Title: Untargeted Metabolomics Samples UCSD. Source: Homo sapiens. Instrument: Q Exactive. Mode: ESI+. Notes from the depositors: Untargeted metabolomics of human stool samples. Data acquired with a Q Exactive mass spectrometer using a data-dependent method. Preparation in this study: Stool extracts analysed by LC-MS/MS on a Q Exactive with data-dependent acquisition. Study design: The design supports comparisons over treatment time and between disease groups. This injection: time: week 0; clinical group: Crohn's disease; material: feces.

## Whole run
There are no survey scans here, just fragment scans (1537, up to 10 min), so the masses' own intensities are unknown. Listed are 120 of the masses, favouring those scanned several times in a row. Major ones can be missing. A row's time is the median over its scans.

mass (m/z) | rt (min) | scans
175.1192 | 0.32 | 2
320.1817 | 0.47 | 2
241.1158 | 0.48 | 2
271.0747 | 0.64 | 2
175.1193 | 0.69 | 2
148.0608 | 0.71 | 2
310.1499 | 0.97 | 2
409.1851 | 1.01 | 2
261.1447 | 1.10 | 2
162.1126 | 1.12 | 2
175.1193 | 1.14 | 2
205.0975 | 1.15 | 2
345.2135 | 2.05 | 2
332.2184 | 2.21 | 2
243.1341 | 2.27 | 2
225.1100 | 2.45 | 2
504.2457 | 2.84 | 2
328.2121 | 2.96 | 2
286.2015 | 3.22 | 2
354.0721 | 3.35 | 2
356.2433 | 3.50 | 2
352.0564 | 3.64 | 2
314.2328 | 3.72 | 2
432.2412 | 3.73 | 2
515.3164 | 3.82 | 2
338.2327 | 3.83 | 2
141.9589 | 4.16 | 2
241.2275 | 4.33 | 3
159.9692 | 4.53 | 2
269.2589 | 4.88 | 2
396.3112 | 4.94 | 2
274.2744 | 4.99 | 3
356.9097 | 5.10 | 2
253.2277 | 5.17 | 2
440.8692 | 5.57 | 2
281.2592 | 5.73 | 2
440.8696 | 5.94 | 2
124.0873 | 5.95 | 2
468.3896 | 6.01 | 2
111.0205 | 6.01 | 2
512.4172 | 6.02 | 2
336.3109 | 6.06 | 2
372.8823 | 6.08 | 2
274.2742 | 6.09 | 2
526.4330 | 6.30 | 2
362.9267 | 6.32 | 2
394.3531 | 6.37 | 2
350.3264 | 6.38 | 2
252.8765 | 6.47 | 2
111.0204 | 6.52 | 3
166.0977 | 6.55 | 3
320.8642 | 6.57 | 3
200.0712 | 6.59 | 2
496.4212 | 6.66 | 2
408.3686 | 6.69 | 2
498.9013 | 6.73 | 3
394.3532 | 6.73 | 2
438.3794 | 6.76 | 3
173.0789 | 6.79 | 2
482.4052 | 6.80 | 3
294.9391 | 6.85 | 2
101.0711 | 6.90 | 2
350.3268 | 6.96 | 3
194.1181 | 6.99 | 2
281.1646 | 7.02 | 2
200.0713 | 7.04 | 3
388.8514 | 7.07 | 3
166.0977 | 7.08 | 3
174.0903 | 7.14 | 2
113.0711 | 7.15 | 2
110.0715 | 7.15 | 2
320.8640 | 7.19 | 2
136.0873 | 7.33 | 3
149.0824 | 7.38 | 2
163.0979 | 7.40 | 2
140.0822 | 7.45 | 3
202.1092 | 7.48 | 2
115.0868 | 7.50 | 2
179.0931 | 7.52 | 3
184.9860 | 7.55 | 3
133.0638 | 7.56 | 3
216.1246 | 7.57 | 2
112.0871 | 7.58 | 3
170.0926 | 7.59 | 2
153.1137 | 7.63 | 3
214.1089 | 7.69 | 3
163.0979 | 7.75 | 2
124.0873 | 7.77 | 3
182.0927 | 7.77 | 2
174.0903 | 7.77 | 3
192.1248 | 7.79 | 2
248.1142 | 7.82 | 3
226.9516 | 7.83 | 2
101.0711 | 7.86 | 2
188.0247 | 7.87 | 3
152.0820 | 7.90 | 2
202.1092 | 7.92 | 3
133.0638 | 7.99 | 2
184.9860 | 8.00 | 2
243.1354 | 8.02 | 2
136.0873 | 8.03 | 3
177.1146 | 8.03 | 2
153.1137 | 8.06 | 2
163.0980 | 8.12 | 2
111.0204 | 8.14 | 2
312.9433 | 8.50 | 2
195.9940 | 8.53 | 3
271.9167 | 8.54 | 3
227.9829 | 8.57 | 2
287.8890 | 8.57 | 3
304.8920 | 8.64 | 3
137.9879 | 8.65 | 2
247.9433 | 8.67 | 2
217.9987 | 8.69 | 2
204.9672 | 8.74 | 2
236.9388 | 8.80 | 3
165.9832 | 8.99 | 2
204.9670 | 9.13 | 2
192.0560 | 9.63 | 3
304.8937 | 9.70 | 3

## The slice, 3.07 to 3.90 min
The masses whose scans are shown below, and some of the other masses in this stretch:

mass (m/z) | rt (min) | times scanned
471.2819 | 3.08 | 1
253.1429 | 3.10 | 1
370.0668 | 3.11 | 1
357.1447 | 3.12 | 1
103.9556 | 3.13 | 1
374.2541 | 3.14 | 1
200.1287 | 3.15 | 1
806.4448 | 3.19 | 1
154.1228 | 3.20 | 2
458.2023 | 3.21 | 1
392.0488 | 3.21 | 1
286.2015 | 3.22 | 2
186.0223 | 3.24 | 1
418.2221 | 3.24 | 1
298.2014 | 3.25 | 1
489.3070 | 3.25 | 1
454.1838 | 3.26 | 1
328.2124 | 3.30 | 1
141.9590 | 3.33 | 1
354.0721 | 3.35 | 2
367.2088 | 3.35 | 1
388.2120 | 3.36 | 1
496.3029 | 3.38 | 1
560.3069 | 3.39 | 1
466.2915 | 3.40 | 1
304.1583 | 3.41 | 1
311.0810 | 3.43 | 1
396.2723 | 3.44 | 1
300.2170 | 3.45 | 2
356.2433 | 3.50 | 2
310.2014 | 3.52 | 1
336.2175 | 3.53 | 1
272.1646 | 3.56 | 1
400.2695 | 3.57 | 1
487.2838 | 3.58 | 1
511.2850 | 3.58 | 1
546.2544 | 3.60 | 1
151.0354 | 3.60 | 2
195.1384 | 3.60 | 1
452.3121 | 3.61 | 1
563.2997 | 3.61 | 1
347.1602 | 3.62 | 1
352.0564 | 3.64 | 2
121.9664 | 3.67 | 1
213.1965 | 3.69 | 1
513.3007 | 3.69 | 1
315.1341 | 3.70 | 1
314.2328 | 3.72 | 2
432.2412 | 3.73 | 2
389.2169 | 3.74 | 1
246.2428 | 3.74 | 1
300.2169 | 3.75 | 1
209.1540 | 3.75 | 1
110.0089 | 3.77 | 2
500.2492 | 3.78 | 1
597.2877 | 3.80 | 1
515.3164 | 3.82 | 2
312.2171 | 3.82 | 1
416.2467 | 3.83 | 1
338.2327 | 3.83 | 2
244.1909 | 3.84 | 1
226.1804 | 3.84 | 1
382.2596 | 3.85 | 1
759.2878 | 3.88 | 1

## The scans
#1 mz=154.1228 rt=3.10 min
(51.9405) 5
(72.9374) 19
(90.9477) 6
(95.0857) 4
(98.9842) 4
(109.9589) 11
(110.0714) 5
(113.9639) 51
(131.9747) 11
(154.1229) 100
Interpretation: Reads as inorganic or metal-containing ion.

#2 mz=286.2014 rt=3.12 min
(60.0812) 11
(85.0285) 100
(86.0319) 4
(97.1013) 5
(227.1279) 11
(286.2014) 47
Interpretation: Composition C15H28NO4+; not identified further. Class: Fatty Acyls.
Fragment ions: 60.0812 C3H10N+ | 85.0285 C4H5O2+ | 97.1013 C7H13+ (loss of C8H15NO4) | 227.1279 C12H19O4+ (loss of C3H9N) | 286.2014 C15H28NO4+ precursor

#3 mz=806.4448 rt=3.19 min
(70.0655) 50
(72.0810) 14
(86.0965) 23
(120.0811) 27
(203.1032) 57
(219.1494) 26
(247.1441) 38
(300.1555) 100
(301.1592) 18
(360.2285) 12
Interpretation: Likely formula C42H59N7O9 ([M+H]+, ion C42H60N7O9+). Class: Polypeptides.
Fragment ions: 70.0655 C4H8N+ | 72.0810 C4H10N+ | 86.0965 C5H12N+ | 120.0811 C8H10N+ | 203.1032 C8H15N2O4+ | 219.1494 C13H19N2O+ | 247.1441 C14H19N2O2+ | 300.1555 C13H22N3O5+ | 360.2285 C20H30N3O3+

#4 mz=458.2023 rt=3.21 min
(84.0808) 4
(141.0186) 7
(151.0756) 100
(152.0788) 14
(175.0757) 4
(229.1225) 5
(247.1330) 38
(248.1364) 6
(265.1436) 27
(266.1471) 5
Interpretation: Likely formula C21H28O10 ([M+NH4]+, ion C21H32NO10+). Class: Organooxygen compounds.
Fragment ions: 141.0186 C6H5O4+ | 151.0756 C9H11O2+ | 229.1225 C15H17O2+ | 247.1330 C15H19O3+ | 265.1436 C15H21O4+ (loss of C6H11NO6)
Possible structures for C21H28O10 [M+NH4]+ (probability): gamma-CEHC glucuronide, Cc1c(OC2OC(C(=O)O)C(O)C(O)C2O)cc2c(c1C)OC(C)(CCC(=O)O)CC2 (45%) | none of these (55%)

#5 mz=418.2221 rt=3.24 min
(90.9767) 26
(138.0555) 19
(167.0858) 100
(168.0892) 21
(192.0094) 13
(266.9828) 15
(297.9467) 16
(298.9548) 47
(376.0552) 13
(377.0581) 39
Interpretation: Composition C23H32NO6+; not identified further. A better scan would help confirm this.

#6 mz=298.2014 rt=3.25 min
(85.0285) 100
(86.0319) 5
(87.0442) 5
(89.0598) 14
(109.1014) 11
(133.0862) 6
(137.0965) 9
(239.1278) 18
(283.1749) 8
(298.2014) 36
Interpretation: Level 3: CAR 9:2 | C16H27NO4 | [M+H]+. The chain is known only by its carbons and double bonds.
Fragment ions: 85.0285 C4H5O2+ | 87.0442 C4H7O2+ | 109.1014 C8H13+ (loss of C8H15NO4) | 137.0965 C9H13O+ (loss of C7H15NO3) | 239.1278 C13H19O4+ (loss of C3H9N) | 298.2014 C16H28NO4+ precursor

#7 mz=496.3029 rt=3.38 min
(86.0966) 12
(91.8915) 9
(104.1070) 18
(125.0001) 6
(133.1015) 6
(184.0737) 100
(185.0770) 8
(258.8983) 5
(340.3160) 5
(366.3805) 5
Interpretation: Probably PC 15:0, C23H46NO8P, as [M+H]+. A better scan would help confirm this.
Fragment ions: 86.0966 C5H12N+ | 104.1070 C5H14NO+ | 125.0001 C2H6O4P+ | 133.1015 C10H13+ | 184.0737 C5H15NO4P+

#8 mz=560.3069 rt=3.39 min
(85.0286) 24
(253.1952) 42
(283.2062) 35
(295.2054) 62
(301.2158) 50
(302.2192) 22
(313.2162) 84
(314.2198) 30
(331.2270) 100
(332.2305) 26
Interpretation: Likely formula C27H42O11 ([M+NH4]+, ion C27H46NO11+). Class: Steroids and steroid derivatives.
Fragment ions: 85.0286 C4H5O2+ | 253.1952 C19H25+ | 283.2062 C20H27O+ | 295.2054 C21H27O+ | 301.2158 C20H29O2+ | 331.2270 C21H31O3+
Possible structures for C27H42O11 [M+NH4]+ (probability): CC12CCC(OC3OC(C(=O)O)C(O)C(O)C3O)CC1CCC1C2C(O)CC2(C)C1CCC2(O)C(=O)CO (12%) | Cortolone-3-glucuronide, CC12CC(OC3OC(C(=O)O)C(O)C(O)C3O)CCC1CCC1C2C(=O)CC2(C)C1CCC2(O)C(O)CO (9%) | none of these (79%)

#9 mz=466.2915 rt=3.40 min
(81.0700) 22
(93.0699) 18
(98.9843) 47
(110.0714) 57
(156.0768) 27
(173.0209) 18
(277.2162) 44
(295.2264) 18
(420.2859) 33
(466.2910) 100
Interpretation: Best ion formula, uncertain: C24H40N3O6+. Another ion of the same compound would help confirm this.
Fragment ions: 81.0700 C6H9+ | 93.0699 C7H9+ | 110.0714 C5H8N3+ | 156.0768 C6H10N3O2+ | 277.2162 C18H29O2+ (loss of C6H11N3O4) | 295.2264 C18H31O3+ (loss of C6H9N3O3) | 420.2859 C23H38N3O4+ (loss of CH2O2) | 466.2910 C24H40N3O6+ precursor

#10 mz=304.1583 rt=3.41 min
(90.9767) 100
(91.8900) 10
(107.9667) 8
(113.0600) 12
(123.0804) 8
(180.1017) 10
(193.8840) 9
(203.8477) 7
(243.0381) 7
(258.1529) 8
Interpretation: Composition C14H26NO4S+; not identified further. A better scan would help confirm this. Some main peaks are unassigned, so the spectrum may be mixed.

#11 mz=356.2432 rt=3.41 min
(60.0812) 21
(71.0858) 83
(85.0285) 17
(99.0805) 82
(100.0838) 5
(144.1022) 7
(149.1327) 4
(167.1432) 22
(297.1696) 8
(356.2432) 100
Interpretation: A weak lead: CAR 12:2;O, C19H33NO5, [M+H]+.
Fragment ions: 60.0812 C3H10N+ | 71.0858 C5H11+ | 85.0285 C4H5O2+ | 99.0805 C6H11O+ | 144.1022 C7H14NO2+ | 149.1327 C11H17+ | 167.1432 C11H19O+ (loss of C8H15NO4) | 297.1696 C16H25O5+ (loss of C3H9N) | 356.2432 C19H34NO5+ precursor

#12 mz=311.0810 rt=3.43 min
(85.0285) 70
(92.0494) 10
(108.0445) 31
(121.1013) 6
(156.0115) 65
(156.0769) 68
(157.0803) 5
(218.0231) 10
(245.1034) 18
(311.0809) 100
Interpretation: Tentatively Sulfadimethoxine, COc1cc(NS(=O)(=O)c2ccc(N)cc2)nc(OC)n1 (C12H14N4O4S, [M+H]+). Class: Benzene and substituted derivatives.
Fragment ions: 85.0285 C4H5O2+ | 92.0494 C6H6N+ | 108.0445 C6H6NO+ | 121.1013 C9H13+ (loss of C3H2N4O4S) | 156.0115 C6H6NO2S+ (loss of C6H9N3O2) | 156.0769 C6H10N3O2+ (loss of C6H5NO2S) | 218.0231 C6H8N3O4S+ (loss of C6H7N) | 245.1034 C12H13N4O2+ (loss of H2O2S) | 311.0809 C12H15N4O4S+ precursor
Possible structures for C12H14N4O4S [M+H]+ (probability): Sulfadimethoxine, COc1cc(NS(=O)(=O)c2ccc(N)cc2)nc(OC)n1 (59%) | sulphamoprine, COc1cc(OC)nc(NS(=O)(=O)c2ccc(N)cc2)n1 (15%) | Sulfadoxine, COc1ncnc(NS(=O)(=O)c2ccc(N)cc2)c1OC (10%) | none of these (16%)

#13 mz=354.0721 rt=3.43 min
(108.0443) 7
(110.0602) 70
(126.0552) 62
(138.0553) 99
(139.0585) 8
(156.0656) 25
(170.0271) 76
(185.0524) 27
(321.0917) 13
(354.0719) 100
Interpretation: Tentative: 4'-O-Demethyl pantoprazole sulfide (C15H13F2N3O3S, [M+H]+), COc1c(CSc2nc3ccc(OC(F)F)cc3[nH]2)[nH]ccc1=O, or a close isomer.
Fragment ions: 108.0443 C6H6NO+ | 110.0602 C6H8NO+ | 126.0552 C6H8NO2+ | 138.0553 C7H8NO2+ | 170.0271 C7H8NO2S+ (loss of C8H6F2N2O) | 185.0524 C8H7F2N2O+ (loss of C7H7NO2S) | 321.0917 C15H13F2N3O3+• | 354.0719 C15H14F2N3O3S+ precursor

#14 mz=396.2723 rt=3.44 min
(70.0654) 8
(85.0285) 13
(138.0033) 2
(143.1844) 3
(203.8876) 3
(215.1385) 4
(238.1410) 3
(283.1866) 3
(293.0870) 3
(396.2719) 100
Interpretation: Best ion formula, uncertain: C20H39NNaO5+. Another ion of the same compound would help confirm this.
Fragment ions: 70.0654 C4H8N+ | 85.0285 C4H5O2+ | 238.1410 C11H21NNaO3+ (loss of C9H18O2) | 396.2719 C20H39NNaO5+ precursor

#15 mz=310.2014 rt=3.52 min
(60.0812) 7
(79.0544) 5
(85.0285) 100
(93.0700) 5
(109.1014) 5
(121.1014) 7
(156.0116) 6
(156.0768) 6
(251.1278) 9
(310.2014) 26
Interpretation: [M+H]+ of CAR 10:3, C17H27NO4 (rule-based lipid annotation).
Fragment ions: 60.0812 C3H10N+ | 79.0544 C6H7+ | 85.0285 C4H5O2+ | 93.0700 C7H9+ | 109.1014 C8H13+ | 121.1014 C9H13+ (loss of C8H15NO4) | 251.1278 C14H19O4+ (loss of C3H9N) | 310.2014 C17H28NO4+ precursor

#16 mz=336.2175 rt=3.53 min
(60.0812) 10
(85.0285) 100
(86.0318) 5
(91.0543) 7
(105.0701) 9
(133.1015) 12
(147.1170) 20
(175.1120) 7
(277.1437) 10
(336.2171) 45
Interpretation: Composition C19H30NO4+; not identified further. Class: Fatty Acyls.
Fragment ions: 60.0812 C3H10N+ | 85.0285 C4H5O2+ | 91.0543 C7H7+ | 105.0701 C8H9+ | 133.1015 C10H13+ | 147.1170 C11H15+ (loss of C8H15NO4) | 175.1120 C12H15O+ (loss of C7H15NO3) | 277.1437 C16H21O4+ (loss of C3H9N) | 336.2171 C19H30NO4+ precursor

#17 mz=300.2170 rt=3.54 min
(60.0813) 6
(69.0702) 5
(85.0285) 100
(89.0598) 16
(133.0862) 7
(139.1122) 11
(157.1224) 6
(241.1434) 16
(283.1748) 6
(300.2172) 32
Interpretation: acylcarnitine; CAR 9:1; C16H29NO4; [M+H]+.
Fragment ions: 60.0813 C3H10N+ | 69.0702 C5H9+ | 85.0285 C4H5O2+ | 139.1122 C9H15O+ (loss of C7H15NO3) | 157.1224 C9H17O2+ (loss of C7H13NO2) | 241.1434 C13H21O4+ (loss of C3H9N) | 300.2172 C16H30NO4+ precursor

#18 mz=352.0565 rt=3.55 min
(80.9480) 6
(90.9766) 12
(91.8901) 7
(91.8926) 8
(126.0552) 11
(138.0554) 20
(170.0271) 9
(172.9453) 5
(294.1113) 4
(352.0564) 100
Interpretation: Candidate ion formulas, none certain: C15H12F2N3O3S+, score 0.88. If C15H12F2N3O3S+: fragments: 170.0271 C7H8NO2S+, 126.0552 C6H8NO2+.

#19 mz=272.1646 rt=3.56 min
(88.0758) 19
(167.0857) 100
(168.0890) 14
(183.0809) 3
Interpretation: C17H21NO2, seen as [M+H]+. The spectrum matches Diphenhydramine-N-oxide, C[N+](C)([O-])CCOC(c1ccccc1)c1ccccc1 (MSI level 2).
Fragment ions: 88.0758 C4H10NO+ (loss of C13H12O) | 167.0857 C13H11+ (loss of C4H11NO2)

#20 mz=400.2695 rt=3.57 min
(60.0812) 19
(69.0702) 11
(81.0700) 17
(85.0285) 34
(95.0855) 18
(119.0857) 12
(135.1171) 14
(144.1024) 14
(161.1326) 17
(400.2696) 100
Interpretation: Fragments are those of a acylcarnitine. Mass fits CAR 14:2;O2, C21H37NO6, as [M+H]+.
Fragment ions: 60.0812 C3H10N+ | 69.0702 C5H9+ | 81.0700 C6H9+ | 85.0285 C4H5O2+ | 95.0855 C7H11+ | 119.0857 C9H11+ | 135.1171 C10H15+ | 144.1024 C7H14NO2+ | 161.1326 C12H17+ | 400.2696 C21H38NO6+ precursor

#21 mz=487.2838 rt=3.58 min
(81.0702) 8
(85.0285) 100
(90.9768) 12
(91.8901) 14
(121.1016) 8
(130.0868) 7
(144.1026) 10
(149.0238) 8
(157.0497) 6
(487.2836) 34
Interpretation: By mass alone: 157.0497 C7H9O4+, 144.1026 C7H14NO2+, 130.0868 C6H12NO2+, 121.1016 C9H13+, 85.0285 C4H5O2+, 81.0702 C6H9+. Candidate ion formulas, none certain: C24H43N2O6S+, score 0.11.

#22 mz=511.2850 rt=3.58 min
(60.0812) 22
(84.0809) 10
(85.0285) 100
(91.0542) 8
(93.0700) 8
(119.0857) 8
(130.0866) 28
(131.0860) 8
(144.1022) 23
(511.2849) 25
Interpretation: By mass alone: 144.1022 C7H14NO2+, 131.0860 C10H11+, 130.0866 C6H12NO2+, 119.0857 C9H11+, 93.0700 C7H9+, 91.0542 C7H7+, 85.0285 C4H5O2+, 84.0809 C5H10N+, 60.0812 C3H10N+. Commonly read as 85.0285 (the acylcarnitine marker), though other structures fit. Candidate ion formulas, none certain: C26H43N2O6S+, score 0.10.

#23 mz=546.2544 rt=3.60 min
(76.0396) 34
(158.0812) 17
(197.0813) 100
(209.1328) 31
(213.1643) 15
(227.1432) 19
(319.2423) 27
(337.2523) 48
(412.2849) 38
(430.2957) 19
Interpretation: By mass alone: 158.0812 C7H12NO3+, 76.0396 C2H6NO2+.

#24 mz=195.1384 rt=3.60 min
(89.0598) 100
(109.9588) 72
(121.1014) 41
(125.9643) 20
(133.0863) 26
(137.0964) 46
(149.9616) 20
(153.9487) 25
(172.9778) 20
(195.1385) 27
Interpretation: Likely formula C12H18O2 ([M+H]+, ion C12H19O2+).

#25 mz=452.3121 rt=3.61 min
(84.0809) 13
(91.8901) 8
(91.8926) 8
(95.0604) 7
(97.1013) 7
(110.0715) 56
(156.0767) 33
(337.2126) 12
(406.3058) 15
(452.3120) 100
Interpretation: Likely formula C24H41N3O5 ([M+H]+, ion C24H42N3O5+).
Fragment ions: 84.0809 C5H10N+ | 95.0604 C5H7N2+ | 97.1013 C7H13+ | 110.0715 C5H8N3+ | 156.0767 C6H10N3O2+ | 337.2126 C18H29N2O4+ (loss of C6H13NO) | 406.3058 C23H40N3O3+ (loss of CH2O2) | 452.3120 C24H42N3O5+ precursor
Possible structures for C24H41N3O5 [M+H]+ (probability): O=C(O)CCCCCCCCCCCCCCCCC(=O)NC(Cc1cnc[nH]1)C(=O)O (in silico) (14%) | O=C(CCCCCCCC1OC1CCCCCCCCO)NC(Cc1cnc[nH]1)C(=O)O (in silico) (6%) | none of these (80%)

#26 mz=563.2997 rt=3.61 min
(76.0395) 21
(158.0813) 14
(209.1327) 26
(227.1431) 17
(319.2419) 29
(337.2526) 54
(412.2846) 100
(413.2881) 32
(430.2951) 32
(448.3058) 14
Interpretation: Composition C26H47N2O9S+; not identified further.

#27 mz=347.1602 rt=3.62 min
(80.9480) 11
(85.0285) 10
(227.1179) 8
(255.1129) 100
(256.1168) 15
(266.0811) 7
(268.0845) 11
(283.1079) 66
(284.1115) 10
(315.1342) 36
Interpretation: Likely formula C18H22N2O5 ([M+H]+, ion C18H23N2O5+).
Fragment ions: 85.0285 C4H5O2+ | 227.1179 C14H15N2O+ (loss of C4H8O4) | 255.1129 C15H15N2O2+ (loss of C3H8O3) | 266.0811 C16H12NO3+ | 268.0845 C15H12N2O3+• | 283.1079 C16H15N2O3+ | 315.1342 C17H19N2O4+ (loss of CH4O)

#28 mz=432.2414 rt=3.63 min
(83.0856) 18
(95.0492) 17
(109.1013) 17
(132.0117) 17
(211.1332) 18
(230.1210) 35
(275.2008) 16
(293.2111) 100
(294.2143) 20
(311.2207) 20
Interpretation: Best ion formula, uncertain: C21H38NO6S+.
Fragment ions: 83.0856 C6H11+ | 95.0492 C6H7O+ | 109.1013 C8H13+ | 132.0117 C4H6NO2S+ | 211.1332 C12H19O3+ | 230.1210 C11H20NO2S+ | 275.2008 C18H27O2+ | 293.2111 C18H29O3+ (loss of C3H9NO3S)

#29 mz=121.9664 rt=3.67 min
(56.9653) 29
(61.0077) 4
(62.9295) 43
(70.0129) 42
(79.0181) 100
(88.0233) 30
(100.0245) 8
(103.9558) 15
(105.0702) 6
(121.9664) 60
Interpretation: Precursor loses H2O to 103.9558.

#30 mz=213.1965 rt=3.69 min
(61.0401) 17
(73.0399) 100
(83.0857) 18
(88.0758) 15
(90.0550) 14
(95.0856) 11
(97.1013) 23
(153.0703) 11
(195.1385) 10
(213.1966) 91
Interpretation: Likely formula C12H24N2O ([M+H]+, ion C12H25N2O+).
Fragment ions: 73.0399 C2H5N2O+ (loss of C10H20) | 83.0857 C6H11+ (loss of C6H14N2O) | 88.0758 C4H10NO+ (loss of C8H15N) | 95.0856 C7H11+ (loss of C5H14N2O) | 97.1013 C7H13+ (loss of C5H12N2O) | 213.1966 C12H25N2O+ precursor

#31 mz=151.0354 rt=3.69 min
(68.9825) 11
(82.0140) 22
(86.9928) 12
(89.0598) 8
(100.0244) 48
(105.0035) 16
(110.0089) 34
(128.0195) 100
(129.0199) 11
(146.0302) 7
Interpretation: Probably not a sample metabolite as such: magnesium adduct ion, MgC5H7N2O2+.

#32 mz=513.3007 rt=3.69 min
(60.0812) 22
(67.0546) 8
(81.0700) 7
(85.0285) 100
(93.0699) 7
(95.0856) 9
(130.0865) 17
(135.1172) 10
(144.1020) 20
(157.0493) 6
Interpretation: By mass alone: 144.1020 C7H14NO2+, 135.1172 C10H15+, 130.0865 C6H12NO2+, 95.0856 C7H11+, 93.0699 C7H9+, 85.0285 C4H5O2+, 81.0700 C6H9+, 67.0546 C5H7+, 60.0812 C3H10N+. Commonly read as 85.0285 (the acylcarnitine marker), though other structures fit.

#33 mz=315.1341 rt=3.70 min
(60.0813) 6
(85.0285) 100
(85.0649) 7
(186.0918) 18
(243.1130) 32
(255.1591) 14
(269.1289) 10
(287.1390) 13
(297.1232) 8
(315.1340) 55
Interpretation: Composition C17H19N2O4+; not identified further.
Fragment ions: 60.0813 C3H10N+ | 85.0285 C4H5O2+ | 85.0649 C5H9O+ | 186.0918 C12H12NO+ (loss of C5H7NO3) | 243.1130 C14H15N2O2+ (loss of C3H4O2) | 269.1289 C16H17N2O2+ (loss of CH2O2) | 287.1390 C16H19N2O3+ (loss of CO) | 297.1232 C17H17N2O3+ (loss of H2O) | 315.1340 C17H19N2O4+ precursor

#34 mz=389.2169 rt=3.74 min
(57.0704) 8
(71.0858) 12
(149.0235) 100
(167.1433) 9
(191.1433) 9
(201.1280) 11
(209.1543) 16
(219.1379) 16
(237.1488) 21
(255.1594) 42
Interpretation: Likely formula C19H32O8 ([M+H]+, ion C19H33O8+).
Fragment ions: 57.0704 C4H9+ | 71.0858 C5H11+ | 149.0235 C8H5O3+ | 167.1433 C11H19O+ | 191.1433 C13H19O+ (loss of C6H14O7) | 201.1280 C14H17O+ | 209.1543 C13H21O2+ (loss of C6H12O6) | 237.1488 C14H21O3+ (loss of C5H12O5) | 255.1594 C14H23O4+ (loss of C5H10O4)

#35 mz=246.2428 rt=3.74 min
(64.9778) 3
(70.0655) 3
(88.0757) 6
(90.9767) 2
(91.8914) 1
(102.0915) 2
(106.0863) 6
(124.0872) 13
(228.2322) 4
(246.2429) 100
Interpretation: Composition C14H32NO2+; not identified further. Class: Fatty Acyls.
Fragment ions: 228.2322 C14H30NO+ (loss of H2O) | 246.2429 C14H32NO2+ precursor

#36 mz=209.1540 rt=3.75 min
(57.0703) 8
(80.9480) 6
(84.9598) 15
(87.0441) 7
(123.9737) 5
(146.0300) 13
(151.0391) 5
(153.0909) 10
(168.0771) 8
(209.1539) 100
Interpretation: Best ion formula, uncertain: C13H21O2+. A better scan would help confirm this.

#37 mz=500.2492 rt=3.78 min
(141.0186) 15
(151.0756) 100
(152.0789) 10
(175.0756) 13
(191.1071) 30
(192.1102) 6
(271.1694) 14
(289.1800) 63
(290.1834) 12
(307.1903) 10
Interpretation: Likely formula C24H34O10 ([M+NH4]+, ion C24H38NO10+).
Fragment ions: 141.0186 C6H5O4+ | 151.0756 C9H11O2+ | 175.0756 C11H11O2+ | 191.1071 C12H15O2+ | 271.1694 C18H23O2+ | 289.1800 C18H25O3+ | 307.1903 C18H27O4+ (loss of C6H11NO6)

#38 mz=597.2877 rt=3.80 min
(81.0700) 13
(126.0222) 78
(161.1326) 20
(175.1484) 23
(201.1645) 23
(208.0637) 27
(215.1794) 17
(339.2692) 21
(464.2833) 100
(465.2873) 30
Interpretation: Composition C26H49N2O9S2+; not identified further. Class: Steroids and steroid derivatives.
Fragment ions: 81.0700 C6H9+ | 126.0222 C2H8NO3S+ | 161.1326 C12H17+ | 175.1484 C13H19+ | 201.1645 C15H21+ | 208.0637 C7H14NO4S+ | 215.1794 C16H23+ | 339.2692 C24H35O+

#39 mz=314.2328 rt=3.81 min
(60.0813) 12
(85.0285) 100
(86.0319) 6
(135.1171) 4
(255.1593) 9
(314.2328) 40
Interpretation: Lipid CAR 10:1 (C17H32NO4, [M]+), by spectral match. Double-bond position and branching are not determined. Compound class: acylcarnitine.
Fragment ions: 60.0813 C3H10N+ | 85.0285 C4H5O2+ | 135.1171 C10H15+ (loss of C7H17NO4) | 255.1593 C14H23O4+ (loss of C3H9N) | 314.2328 C17H32NO4+ precursor

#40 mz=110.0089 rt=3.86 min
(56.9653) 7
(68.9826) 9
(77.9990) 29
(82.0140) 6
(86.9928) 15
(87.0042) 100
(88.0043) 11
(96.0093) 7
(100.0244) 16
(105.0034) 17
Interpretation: Probably not a sample metabolite as such: magnesium adduct ion, MgC3H4NO2+.

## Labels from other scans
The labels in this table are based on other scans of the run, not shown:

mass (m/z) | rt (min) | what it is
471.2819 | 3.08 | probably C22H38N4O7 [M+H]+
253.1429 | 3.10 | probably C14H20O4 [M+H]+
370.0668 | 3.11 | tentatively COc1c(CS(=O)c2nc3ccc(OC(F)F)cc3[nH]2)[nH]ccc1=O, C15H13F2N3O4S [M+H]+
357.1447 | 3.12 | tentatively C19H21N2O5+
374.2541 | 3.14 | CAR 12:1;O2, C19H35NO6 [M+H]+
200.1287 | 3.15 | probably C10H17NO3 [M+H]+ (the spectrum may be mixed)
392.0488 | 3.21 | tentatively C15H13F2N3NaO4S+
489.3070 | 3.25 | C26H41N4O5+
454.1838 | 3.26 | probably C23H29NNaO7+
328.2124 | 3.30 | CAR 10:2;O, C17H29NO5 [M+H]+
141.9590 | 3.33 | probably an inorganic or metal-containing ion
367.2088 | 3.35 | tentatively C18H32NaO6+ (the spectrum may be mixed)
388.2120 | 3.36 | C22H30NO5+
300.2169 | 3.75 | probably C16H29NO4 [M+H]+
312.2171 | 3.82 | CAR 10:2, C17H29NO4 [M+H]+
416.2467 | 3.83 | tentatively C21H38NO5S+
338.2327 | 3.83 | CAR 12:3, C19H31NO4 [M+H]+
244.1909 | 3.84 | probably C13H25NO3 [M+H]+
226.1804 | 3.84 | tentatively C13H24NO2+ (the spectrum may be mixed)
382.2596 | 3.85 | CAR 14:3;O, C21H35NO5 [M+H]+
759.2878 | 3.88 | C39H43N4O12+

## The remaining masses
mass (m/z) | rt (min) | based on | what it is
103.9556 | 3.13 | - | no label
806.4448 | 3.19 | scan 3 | probably C42H59N7O9 [M+H]+
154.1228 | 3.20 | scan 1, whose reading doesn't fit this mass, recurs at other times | no label (perhaps background, or a peak's tail)
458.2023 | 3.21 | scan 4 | probably C21H28O10 [M+NH4]+
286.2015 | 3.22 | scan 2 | C15H28NO4+
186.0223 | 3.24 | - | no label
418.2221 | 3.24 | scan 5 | probably C23H32NO6+
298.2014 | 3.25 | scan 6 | CAR 9:2, C16H27NO4 [M+H]+
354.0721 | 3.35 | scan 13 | tentatively 4'-O-Demethyl pantoprazole sulfide or an isomer, C15H13F2N3O3S [M+H]+
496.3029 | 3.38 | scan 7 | likely PC 15:0, C23H46NO8P [M+H]+
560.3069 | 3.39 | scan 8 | probably C27H42O11 [M+NH4]+
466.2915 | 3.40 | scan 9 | tentatively C24H40N3O6+
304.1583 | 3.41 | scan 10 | probably C14H26NO4S+ (the spectrum may be mixed)
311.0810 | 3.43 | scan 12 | tentatively Sulfadimethoxine, C12H14N4O4S [M+H]+, often an added standard
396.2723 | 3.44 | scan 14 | tentatively C20H39NNaO5+
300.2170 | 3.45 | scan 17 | CAR 9:1, C16H29NO4 [M+H]+
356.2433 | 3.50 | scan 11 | tentatively CAR 12:2;O, C19H33NO5 [M+H]+
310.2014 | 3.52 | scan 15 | CAR 10:3, C17H27NO4 [M+H]+
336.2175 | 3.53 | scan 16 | C19H30NO4+
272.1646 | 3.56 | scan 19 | putatively Diphenhydramine-N-oxide, C17H21NO2 [M+H]+
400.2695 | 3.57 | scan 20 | CAR 14:2;O2, C21H37NO6 [M+H]+
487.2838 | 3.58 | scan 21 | no label
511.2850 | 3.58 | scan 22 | no label
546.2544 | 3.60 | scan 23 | no label
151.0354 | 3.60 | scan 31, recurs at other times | probably a magnesium adduct ion (perhaps background, or a peak's tail)
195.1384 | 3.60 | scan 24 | probably C12H18O2 [M+H]+
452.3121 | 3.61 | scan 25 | probably C24H41N3O5 [M+H]+
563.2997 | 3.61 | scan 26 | probably C26H47N2O9S+
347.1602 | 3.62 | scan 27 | probably C18H22N2O5 [M+H]+
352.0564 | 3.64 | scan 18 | no label
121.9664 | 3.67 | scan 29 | no label
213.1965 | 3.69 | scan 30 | probably C12H24N2O [M+H]+
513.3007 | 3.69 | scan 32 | no label
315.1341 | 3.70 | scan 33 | C17H19N2O4+
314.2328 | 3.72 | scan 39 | putatively CAR 10:1, C17H32NO4 [M]+
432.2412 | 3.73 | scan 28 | tentatively C21H38NO6S+
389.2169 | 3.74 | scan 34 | probably C19H32O8 [M+H]+
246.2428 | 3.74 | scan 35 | C14H32NO2+
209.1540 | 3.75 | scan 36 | tentatively C13H21O2+
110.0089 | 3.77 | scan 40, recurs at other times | probably a magnesium adduct ion (perhaps background, or a peak's tail)
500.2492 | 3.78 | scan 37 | probably C24H34O10 [M+NH4]+
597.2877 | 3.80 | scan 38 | C26H49N2O9S2+
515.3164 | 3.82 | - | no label